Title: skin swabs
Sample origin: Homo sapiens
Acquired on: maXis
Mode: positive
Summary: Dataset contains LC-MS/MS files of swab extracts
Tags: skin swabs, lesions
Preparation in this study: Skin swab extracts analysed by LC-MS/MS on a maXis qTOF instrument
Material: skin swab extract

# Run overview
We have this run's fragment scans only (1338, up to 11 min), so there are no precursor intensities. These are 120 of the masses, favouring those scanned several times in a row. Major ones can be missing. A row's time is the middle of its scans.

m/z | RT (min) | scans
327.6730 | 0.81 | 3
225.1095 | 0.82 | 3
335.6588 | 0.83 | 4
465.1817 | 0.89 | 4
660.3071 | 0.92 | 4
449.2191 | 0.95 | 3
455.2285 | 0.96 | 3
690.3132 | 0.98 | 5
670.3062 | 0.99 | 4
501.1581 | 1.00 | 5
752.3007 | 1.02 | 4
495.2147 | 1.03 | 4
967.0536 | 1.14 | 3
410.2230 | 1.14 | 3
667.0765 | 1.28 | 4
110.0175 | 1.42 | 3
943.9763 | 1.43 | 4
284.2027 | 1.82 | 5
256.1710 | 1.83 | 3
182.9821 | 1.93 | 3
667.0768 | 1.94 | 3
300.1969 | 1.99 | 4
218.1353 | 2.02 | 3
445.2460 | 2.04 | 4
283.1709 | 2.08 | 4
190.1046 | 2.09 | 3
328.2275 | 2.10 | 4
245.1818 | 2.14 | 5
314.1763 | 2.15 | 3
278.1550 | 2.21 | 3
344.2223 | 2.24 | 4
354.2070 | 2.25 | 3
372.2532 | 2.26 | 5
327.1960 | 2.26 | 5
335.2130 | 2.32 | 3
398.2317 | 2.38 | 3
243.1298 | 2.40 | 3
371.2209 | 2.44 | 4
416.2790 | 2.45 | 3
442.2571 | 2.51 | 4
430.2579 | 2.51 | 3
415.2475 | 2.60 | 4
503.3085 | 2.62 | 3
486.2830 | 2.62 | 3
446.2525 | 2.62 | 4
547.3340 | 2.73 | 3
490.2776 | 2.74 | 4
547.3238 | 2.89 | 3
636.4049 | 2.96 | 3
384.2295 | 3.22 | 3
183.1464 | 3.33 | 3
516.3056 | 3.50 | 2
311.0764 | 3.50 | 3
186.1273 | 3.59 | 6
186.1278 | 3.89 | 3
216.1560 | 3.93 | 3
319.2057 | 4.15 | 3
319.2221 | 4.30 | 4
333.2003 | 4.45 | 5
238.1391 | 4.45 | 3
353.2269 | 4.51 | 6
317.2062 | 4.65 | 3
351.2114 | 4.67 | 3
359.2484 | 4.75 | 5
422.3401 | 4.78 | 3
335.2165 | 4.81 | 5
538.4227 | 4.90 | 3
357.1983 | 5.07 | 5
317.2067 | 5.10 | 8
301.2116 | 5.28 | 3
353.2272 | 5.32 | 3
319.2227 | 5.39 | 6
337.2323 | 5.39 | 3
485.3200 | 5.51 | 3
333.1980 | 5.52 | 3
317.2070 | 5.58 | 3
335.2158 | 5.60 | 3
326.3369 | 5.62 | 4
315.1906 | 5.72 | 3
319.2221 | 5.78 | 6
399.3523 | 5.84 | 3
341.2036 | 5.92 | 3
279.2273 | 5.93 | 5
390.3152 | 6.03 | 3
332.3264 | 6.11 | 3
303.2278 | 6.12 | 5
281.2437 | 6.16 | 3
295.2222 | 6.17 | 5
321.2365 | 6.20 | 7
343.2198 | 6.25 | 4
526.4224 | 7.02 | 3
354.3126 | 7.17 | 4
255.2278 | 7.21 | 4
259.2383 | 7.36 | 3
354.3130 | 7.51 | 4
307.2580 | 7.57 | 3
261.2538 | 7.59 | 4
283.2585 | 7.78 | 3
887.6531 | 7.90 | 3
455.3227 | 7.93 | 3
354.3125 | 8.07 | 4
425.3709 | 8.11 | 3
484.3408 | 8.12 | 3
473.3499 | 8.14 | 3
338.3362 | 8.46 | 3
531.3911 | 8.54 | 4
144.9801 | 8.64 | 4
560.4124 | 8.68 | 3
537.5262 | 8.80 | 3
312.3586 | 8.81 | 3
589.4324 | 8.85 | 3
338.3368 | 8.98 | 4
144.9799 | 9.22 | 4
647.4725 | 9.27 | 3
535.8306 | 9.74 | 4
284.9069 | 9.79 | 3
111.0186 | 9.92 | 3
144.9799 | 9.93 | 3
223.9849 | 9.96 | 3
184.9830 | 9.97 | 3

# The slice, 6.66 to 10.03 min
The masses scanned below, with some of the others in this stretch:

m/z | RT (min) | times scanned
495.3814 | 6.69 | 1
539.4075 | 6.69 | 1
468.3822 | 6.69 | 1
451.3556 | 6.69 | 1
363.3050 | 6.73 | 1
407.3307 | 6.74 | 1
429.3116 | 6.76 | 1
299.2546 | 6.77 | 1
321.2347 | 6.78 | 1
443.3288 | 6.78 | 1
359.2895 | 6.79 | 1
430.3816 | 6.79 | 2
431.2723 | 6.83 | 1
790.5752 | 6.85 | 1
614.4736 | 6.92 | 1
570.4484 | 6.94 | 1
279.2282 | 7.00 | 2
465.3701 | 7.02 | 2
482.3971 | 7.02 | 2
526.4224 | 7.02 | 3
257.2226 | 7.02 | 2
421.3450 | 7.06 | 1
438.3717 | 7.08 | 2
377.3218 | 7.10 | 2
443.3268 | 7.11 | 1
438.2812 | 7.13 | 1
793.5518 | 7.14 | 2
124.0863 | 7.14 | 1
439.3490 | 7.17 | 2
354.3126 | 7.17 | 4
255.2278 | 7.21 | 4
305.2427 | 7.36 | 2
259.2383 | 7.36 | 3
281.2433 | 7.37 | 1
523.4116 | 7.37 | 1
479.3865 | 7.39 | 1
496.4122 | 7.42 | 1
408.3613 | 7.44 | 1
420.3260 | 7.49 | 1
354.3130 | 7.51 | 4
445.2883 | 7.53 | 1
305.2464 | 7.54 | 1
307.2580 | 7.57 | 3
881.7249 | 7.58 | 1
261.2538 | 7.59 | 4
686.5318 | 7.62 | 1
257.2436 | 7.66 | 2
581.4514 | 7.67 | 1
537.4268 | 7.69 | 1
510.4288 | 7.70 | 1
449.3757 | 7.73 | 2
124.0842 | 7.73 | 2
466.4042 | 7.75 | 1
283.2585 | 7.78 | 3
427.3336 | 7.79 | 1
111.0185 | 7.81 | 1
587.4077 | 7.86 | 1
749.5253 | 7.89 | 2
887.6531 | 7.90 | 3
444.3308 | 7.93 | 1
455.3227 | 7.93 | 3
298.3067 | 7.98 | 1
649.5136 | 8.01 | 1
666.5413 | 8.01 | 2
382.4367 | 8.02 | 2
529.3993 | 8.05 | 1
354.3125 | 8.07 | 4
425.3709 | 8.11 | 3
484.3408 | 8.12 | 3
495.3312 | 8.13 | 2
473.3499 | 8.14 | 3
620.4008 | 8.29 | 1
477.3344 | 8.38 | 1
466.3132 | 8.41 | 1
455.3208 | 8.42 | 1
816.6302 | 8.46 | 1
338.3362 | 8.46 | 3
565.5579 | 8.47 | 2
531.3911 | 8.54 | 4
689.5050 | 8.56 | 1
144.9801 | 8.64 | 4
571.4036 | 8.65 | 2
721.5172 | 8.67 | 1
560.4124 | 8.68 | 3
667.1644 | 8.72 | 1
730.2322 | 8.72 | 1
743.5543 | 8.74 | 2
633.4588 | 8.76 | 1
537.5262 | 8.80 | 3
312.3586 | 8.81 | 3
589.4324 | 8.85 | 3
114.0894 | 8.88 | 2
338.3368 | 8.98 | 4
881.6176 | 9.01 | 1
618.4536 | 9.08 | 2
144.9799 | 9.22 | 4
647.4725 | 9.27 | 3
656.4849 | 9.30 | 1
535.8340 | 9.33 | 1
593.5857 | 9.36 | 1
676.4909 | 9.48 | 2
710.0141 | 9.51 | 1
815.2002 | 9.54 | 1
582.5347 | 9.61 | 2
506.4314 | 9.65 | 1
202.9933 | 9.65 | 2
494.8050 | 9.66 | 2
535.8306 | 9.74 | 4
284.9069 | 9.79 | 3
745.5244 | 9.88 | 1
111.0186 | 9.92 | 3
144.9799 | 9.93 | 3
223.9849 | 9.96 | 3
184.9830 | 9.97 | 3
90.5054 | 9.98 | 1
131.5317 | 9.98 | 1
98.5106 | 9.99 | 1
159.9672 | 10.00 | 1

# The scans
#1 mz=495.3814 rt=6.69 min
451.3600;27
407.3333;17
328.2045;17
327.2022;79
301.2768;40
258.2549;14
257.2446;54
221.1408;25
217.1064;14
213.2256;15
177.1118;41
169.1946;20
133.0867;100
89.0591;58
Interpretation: Fragments with one fitting formula: 169.1946 C12H25+, 89.0591 C4H9O2+. No confident formula. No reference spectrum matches.

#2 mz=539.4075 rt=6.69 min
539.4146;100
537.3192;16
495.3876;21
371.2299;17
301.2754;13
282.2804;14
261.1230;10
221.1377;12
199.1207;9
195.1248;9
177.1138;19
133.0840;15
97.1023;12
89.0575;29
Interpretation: Fragments with one fitting formula: 97.1023 C7H13+. No confident formula. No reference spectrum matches.

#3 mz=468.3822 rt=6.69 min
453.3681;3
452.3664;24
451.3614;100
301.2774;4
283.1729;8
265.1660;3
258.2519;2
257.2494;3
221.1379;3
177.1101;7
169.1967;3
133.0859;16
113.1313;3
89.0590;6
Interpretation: [M+NH4]+ of C24H50O7; a weak lead is Hexaethylene glycol monododecyl ether, CCCCCCCCCCCCOCCOCCOCCOCCOCCOCCO or something close to it. Estimated probability 0.51.
Peak formulas, by exact mass: 283.1729: C12H27O7+ | 451.3614: C24H51O7+
Chance of each structure for C24H50O7 [M+NH4]+: Hexaethylene glycol monododecyl ether, CCCCCCCCCCCCOCCOCCOCCOCCOCCOCCO, p=48% | something else, p=52%

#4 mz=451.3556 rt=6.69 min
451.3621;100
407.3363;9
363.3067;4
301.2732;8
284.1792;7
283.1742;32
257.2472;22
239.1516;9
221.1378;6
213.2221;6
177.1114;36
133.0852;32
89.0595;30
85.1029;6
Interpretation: Comes out with scan 3, and the two masses fit one molecule, C24H50O7, as [M+NH4]+ there and [M+H]+ here. From this scan alone: Fragments with one fitting formula: 89.0595 C4H9O2+, 85.1029 C6H13+. No confident formula. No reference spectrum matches.

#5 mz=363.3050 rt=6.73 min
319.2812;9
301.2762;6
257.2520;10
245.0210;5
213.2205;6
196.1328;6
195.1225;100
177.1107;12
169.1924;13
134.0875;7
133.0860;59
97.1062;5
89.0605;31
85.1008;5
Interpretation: [M+H]+ of C20H42O5; a weak lead is 3,6,9,12-Tetraoxatetracosan-1-ol, CCCCCCCCCCCCOCCOCCOCCOCCO or something close to it. Estimated probability 0.56.
Peak formulas, by exact mass: 85.1008: C6H13+ | 195.1225: C8H19O5+ | 213.2205: C14H29O+ | 301.2762: C18H37O3+ | 319.2812: C18H39O4+
Chance of each structure for C20H42O5 [M+H]+: 3,6,9,12-Tetraoxatetracosan-1-ol, CCCCCCCCCCCCOCCOCCOCCOCCO, p=40% | something else, p=60%

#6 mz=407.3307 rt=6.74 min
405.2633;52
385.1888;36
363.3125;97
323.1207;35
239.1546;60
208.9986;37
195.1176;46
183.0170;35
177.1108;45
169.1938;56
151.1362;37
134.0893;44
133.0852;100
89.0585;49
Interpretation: Fragments with one fitting formula: 169.1938 C12H25+, 89.0585 C4H9O2+. No confident formula. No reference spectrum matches.

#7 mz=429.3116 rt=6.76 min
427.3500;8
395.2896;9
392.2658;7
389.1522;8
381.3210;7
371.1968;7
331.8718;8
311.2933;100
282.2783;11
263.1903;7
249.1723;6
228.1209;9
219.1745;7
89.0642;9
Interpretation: No confident formula. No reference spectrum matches.

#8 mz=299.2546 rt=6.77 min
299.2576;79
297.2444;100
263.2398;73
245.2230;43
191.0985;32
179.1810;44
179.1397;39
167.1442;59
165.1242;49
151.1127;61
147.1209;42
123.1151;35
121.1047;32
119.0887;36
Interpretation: Ion formula C18H35O3+; adduct and structure open. A better scan would help confirm this.

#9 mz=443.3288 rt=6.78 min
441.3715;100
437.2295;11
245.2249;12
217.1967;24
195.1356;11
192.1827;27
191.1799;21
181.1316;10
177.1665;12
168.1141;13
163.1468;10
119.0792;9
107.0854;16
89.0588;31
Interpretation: Fragments with one fitting formula: 89.0588 C4H9O2+. No confident formula. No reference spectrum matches.

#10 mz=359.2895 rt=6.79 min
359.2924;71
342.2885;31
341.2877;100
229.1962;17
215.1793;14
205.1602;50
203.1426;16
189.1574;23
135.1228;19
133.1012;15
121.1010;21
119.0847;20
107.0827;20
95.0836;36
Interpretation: Ion formula probably C24H39O2+. A better scan would help confirm this.

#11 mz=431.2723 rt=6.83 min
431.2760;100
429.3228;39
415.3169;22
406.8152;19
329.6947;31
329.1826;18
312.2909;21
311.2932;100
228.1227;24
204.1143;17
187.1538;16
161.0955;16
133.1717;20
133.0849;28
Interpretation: No confident formula. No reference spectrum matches.

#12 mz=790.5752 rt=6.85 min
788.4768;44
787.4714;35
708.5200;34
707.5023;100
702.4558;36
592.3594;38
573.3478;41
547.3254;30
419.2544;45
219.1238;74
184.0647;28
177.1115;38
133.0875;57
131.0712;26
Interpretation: No confident formula. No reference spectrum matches.

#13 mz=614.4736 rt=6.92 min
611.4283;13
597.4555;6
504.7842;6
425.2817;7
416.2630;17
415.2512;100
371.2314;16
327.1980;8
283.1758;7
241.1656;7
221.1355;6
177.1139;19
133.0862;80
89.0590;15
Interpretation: C38H64NO5+ fits the precursor's mass; [M+H]+ of C38H63NO5. Structure not assigned.
Peak formulas, by exact mass: 415.2512: C25H35O5+ | 597.4555: C38H61O5+

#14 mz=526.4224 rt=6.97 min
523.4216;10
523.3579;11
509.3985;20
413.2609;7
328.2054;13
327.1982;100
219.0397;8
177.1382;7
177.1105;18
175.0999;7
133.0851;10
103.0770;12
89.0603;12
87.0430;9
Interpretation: Losses from the precursor: NH3 to 509.3985. Fragments with one fitting formula: 103.0770 C5H11O2+, 89.0603 C4H9O2+, 87.0430 C4H7O2+. No confident formula. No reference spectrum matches.

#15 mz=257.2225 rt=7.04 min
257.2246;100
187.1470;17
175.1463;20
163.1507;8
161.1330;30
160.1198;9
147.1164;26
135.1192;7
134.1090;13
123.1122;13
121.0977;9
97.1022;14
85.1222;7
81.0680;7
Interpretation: Fragments with one fitting formula: 97.1022 C7H13+. Candidate ion formulas, none certain: C14H29N2O2+, score 0.31. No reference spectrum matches.

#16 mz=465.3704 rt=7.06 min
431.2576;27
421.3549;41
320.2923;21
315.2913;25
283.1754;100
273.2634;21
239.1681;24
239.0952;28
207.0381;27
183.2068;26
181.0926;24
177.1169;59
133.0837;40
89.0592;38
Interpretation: Fragments with one fitting formula: 89.0592 C4H9O2+. No confident formula. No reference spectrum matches.

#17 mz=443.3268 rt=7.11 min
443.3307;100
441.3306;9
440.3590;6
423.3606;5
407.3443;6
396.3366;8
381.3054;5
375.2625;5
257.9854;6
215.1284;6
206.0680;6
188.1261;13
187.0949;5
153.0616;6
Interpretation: Losses from the precursor: C5H8 to 375.2625. No confident formula. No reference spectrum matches.

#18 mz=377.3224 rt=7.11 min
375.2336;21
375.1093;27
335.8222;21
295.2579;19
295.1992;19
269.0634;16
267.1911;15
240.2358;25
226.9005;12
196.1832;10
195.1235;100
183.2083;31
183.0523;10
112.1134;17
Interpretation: Ion formula probably C21H45O5+. A better scan would help confirm this. Much of the strong signal is not assigned to this ion.

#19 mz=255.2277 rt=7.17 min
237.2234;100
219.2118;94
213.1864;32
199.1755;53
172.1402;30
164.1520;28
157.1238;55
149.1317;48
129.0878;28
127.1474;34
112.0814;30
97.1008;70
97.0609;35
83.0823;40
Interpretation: No confident formula. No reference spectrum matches.

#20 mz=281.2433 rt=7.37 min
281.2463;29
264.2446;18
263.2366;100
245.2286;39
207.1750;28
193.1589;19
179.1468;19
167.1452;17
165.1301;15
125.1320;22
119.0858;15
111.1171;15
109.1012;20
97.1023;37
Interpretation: Ion formula C18H33O2+; adduct and structure open. Estimated probability 1.00.
Peak formulas, by exact mass: 97.1023: C7H13+ | 109.1012: C8H13+ | 111.1171: C8H15+ | 119.0858: C9H11+ | 125.1320: C9H17+ | 193.1589: C13H21O+ | 207.1750: C14H23O+ | 245.2286: C18H29+ | 263.2366: C18H31O+ | 281.2463: C18H33O2+ precursor

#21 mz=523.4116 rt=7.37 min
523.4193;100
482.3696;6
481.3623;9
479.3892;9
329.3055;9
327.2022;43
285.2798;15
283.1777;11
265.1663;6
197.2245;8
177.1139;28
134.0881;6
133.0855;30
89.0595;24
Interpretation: Losses from the precursor: C3H6 to 481.3623. Fragments with one fitting formula: 89.0595 C4H9O2+. No confident formula. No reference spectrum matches.

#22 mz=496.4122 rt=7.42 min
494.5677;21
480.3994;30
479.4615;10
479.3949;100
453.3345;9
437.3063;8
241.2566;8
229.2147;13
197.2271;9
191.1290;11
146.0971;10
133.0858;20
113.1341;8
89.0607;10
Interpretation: Fragments with one fitting formula: 113.1341 C8H17+, 89.0607 C4H9O2+. No confident formula. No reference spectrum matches.

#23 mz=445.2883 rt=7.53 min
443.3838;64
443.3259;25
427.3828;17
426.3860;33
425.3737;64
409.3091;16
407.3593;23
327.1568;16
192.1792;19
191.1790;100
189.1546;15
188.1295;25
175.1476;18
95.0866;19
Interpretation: Losses from the precursor: HCl to 409.3091. Fragments with one fitting formula: 95.0866 C7H11+. No confident formula. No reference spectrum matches.

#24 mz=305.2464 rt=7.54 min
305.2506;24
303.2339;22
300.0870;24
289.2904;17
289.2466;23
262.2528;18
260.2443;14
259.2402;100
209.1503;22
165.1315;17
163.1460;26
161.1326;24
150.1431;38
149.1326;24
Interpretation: Ion formula probably C20H33O2+.

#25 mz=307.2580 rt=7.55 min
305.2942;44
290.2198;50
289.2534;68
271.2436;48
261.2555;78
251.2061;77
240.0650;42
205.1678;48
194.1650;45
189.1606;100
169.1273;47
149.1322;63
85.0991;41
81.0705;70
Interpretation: Fragments with one fitting formula: 81.0705 C6H9+. No confident formula. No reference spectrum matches.

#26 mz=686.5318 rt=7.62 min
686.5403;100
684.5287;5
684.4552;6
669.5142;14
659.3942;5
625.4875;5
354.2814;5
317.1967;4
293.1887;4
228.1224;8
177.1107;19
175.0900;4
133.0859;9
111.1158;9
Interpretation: Fragments with one fitting formula: 111.1158 C8H15+. No confident formula. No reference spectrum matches.

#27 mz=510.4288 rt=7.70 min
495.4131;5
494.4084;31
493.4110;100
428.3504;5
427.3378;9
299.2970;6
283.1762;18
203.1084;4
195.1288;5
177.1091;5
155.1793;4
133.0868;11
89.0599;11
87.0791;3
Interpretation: Ion formula C27H60NO7+; adduct and structure open. Estimated probability 0.99.
Peak formulas, by exact mass: 283.1762: C12H27O7+ | 493.4110: C27H57O7+ | 494.4084: C26H56NO7+

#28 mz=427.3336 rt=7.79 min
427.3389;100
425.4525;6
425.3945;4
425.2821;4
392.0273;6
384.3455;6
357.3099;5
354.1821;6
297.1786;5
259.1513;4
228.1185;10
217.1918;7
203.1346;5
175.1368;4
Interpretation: Ion formula probably C23H48NaO5+. Another ion of the same compound would help confirm this.

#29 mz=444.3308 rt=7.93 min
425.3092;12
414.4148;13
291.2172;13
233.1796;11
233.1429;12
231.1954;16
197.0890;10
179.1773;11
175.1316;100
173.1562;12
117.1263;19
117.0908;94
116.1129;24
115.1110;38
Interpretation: Candidate ion formulas, none certain: C24H46NO6+, score 0.50. If C24H46NO6+: assigned product ions: 291.2172 C15H31O5+, 231.1954 C13H27O3+, 179.1773 C13H23+, 175.1316 C9H19O3+, 117.1263 C7H17O+, 117.0908 C6H13O2+, 115.1110 C7H15O+. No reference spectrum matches.

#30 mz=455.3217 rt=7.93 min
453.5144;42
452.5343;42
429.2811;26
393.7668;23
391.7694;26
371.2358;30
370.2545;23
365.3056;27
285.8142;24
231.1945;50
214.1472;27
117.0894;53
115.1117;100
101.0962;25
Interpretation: No confident formula. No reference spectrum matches.

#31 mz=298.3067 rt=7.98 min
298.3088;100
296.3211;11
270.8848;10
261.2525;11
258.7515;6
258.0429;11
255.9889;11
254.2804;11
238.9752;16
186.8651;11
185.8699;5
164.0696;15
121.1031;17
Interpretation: Ion formula probably C19H40NO+. A better scan would help confirm this.

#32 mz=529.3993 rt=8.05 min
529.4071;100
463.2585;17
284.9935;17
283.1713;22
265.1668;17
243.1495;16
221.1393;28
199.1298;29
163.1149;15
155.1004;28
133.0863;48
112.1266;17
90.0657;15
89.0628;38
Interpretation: No confident formula. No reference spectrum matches.

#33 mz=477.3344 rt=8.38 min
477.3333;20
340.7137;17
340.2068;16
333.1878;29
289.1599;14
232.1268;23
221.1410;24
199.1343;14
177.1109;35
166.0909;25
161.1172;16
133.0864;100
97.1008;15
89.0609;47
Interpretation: Fragments with one fitting formula: 97.1008 C7H13+, 89.0609 C4H9O2+. No confident formula. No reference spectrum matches.

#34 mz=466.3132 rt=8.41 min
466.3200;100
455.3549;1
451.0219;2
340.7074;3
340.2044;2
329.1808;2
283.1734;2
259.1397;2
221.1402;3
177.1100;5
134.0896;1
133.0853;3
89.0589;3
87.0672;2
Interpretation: Fragments with one fitting formula: 89.0589 C4H9O2+. No confident formula. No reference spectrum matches.

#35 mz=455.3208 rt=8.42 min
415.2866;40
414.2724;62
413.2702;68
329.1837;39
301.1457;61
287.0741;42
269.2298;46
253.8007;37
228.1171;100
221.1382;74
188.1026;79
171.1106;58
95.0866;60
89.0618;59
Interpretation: Losses from the precursor: C3H6 to 413.2702. Fragments with one fitting formula: 95.0866 C7H11+. No confident formula. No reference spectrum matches.

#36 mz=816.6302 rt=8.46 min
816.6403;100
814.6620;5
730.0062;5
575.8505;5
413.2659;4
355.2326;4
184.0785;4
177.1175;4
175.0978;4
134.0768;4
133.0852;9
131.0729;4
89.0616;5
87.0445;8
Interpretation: Ion formula probably C42H90NO13+. A better scan would help confirm this.

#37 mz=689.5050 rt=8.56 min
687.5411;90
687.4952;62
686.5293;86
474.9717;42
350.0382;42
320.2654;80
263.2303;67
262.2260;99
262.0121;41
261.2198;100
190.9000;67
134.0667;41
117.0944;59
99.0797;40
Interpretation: No confident formula. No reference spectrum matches.

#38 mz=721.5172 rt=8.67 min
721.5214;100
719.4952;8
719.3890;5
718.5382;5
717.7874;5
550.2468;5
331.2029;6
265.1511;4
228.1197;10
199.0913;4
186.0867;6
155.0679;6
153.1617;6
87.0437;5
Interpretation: Fragments with one fitting formula: 153.1617 C11H21+, 87.0437 C4H7O2+. No confident formula. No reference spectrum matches.

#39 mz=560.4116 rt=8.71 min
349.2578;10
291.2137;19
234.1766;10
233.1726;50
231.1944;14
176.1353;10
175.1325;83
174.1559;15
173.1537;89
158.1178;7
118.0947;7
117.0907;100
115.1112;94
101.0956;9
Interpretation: Candidate ion formulas, none certain: C30H59NO6P+, score 0.13. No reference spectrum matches.

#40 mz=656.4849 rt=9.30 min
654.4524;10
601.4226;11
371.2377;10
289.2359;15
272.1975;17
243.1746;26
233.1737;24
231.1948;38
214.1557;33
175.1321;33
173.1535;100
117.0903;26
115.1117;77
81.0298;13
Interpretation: Likely formula C33H66O11 ([M+NH4]+, ion C33H70NO11+). Estimated probability 0.83.
Peak formulas, by exact mass: 115.1117: C7H15O+ | 117.0903: C6H13O2+ | 173.1535: C10H21O2+ | 175.1321: C9H19O3+ | 231.1948: C13H27O3+ | 233.1737: C12H25O4+ | 243.1746: C17H23O+ | 289.2359: C16H33O4+

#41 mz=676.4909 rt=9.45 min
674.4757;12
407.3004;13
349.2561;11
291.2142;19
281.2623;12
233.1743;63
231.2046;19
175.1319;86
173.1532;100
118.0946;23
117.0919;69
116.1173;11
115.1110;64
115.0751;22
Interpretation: Fragments with one fitting formula: 116.1173 C5H14N3+. No confident formula. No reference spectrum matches.

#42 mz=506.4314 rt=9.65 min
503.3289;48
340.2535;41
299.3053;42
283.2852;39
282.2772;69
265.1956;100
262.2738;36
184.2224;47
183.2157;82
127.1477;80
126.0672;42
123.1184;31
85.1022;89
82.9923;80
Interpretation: Fragments with one fitting formula: 127.1477 C9H19+, 123.1184 C9H15+, 85.1022 C6H13+. No confident formula. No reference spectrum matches.

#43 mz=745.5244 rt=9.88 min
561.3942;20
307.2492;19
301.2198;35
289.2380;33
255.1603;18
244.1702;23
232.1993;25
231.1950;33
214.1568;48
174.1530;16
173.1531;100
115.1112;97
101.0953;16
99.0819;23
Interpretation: Fragments with one fitting formula: 99.0819 C6H11O+. No confident formula. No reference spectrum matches.

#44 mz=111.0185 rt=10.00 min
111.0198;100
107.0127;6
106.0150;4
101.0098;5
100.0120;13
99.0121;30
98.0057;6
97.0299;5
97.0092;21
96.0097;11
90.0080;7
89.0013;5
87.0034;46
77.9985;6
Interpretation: No confident formula. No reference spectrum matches.

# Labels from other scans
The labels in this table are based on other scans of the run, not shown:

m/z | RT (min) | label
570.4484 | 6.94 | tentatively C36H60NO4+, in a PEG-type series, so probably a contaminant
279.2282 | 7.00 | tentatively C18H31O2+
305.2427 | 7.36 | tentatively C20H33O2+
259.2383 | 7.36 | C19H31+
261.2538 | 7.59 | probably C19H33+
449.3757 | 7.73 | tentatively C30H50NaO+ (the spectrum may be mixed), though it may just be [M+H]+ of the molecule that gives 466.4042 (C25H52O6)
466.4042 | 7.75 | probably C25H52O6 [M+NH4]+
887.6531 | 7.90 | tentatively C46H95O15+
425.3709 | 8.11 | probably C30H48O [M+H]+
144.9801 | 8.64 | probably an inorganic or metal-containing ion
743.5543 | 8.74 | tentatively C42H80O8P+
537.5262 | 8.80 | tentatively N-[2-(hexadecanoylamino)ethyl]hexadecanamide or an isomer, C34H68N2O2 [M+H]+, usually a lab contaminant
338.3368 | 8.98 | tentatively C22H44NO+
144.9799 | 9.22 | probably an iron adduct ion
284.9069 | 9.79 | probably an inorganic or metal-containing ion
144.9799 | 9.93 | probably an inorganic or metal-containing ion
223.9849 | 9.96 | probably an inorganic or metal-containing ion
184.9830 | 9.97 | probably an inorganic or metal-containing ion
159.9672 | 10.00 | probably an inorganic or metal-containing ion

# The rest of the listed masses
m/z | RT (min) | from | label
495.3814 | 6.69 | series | probably an ethoxylated polymer, one of a series with steps of C2H4O
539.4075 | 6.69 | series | probably an ethoxylated polymer, one of a series with steps of C2H4O
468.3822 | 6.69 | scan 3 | tentatively Hexaethylene glycol monododecyl ether or an isomer, C24H50O7 [M+NH4]+, usually a lab contaminant
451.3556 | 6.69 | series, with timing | probably [M+H]+ of the molecule that gives 468.3822 (tentatively Hexaethylene glycol monododecyl ether or an isomer), usually a lab contaminant
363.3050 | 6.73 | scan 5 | tentatively 3,6,9,12-Tetraoxatetracosan-1-ol or an isomer, C20H42O5 [M+H]+, usually a lab contaminant
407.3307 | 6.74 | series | probably an ethoxylated polymer, one of a series with steps of C2H4O
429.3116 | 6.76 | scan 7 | not assigned
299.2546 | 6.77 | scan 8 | probably C18H35O3+
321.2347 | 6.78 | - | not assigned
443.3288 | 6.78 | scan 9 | not assigned
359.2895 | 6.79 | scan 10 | tentatively C24H39O2+
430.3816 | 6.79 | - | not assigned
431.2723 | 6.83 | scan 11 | not assigned
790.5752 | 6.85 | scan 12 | not assigned
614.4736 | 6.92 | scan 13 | probably C38H63NO5 [M+H]+, in a PEG-type series, so probably a contaminant
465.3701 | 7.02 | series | probably an ethoxylated polymer, one of a series with steps of C2H4O
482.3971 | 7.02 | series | probably an ethoxylated polymer, one of a series with steps of C2H4O
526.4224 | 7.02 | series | probably an ethoxylated polymer, one of a series with steps of C2H4O
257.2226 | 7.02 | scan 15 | not assigned
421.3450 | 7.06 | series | probably an ethoxylated polymer, one of a series with steps of C2H4O
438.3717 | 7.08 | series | probably an ethoxylated polymer, one of a series with steps of C2H4O
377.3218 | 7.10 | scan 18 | tentatively C21H45O5+ (the spectrum may be mixed), in a PEG-type series, so probably a contaminant
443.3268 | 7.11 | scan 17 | not assigned
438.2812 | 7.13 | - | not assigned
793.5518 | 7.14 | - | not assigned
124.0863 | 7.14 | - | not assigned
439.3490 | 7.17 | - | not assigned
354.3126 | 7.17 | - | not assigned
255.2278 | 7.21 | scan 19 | not assigned
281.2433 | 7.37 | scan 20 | C18H33O2+
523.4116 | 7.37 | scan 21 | not assigned
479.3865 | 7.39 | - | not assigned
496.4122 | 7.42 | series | probably an ethoxylated polymer, one of a series with steps of C2H4O
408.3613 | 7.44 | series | probably an ethoxylated polymer, one of a series with steps of C2H4O
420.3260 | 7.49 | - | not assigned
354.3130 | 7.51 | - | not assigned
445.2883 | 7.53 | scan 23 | not assigned
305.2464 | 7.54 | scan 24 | tentatively C20H33O2+
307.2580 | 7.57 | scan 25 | not assigned
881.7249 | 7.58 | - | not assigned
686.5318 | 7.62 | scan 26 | not assigned
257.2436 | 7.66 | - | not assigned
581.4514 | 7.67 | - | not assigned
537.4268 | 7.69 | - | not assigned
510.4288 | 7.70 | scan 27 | C27H60NO7+
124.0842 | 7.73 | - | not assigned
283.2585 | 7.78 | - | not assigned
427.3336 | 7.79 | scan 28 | tentatively C23H48NaO5+
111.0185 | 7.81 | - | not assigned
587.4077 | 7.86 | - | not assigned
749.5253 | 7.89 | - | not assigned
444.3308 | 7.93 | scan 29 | not assigned
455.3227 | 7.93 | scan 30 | not assigned
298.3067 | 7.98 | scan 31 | tentatively C19H40NO+
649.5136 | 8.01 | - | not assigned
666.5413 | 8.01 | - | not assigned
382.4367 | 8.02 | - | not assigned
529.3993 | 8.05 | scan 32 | not assigned
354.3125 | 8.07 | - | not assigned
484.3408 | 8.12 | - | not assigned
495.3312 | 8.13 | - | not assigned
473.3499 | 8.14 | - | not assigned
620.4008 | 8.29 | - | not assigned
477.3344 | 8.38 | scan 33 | not assigned
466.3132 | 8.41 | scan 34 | not assigned
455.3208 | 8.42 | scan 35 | not assigned
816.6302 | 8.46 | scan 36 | tentatively C42H90NO13+
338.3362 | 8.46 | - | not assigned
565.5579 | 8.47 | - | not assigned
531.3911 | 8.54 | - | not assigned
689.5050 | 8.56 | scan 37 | not assigned
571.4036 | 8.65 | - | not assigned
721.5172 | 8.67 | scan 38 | not assigned
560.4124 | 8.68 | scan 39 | not assigned
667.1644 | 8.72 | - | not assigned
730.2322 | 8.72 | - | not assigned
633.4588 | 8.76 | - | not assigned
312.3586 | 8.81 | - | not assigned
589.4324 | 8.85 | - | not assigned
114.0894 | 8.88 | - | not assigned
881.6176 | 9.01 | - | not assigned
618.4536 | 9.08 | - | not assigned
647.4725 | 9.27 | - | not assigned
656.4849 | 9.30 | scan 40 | probably C33H66O11 [M+NH4]+
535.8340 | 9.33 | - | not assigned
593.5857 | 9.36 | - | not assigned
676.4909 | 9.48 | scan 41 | not assigned
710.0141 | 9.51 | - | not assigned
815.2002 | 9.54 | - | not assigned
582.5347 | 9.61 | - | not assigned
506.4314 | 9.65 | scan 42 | not assigned
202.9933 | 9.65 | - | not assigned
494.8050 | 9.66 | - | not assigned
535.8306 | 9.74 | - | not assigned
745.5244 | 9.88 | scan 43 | not assigned
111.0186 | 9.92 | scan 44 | not assigned
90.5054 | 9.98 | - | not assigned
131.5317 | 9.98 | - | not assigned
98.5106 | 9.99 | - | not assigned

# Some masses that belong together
- At 6.69 min, 2 masses probably come from one molecule, tentatively Hexaethylene glycol monododecyl ether or an isomer (C24H50O7), usually a lab contaminant: 468.3822 [M+NH4]+ and 451.3556 [M+H]+.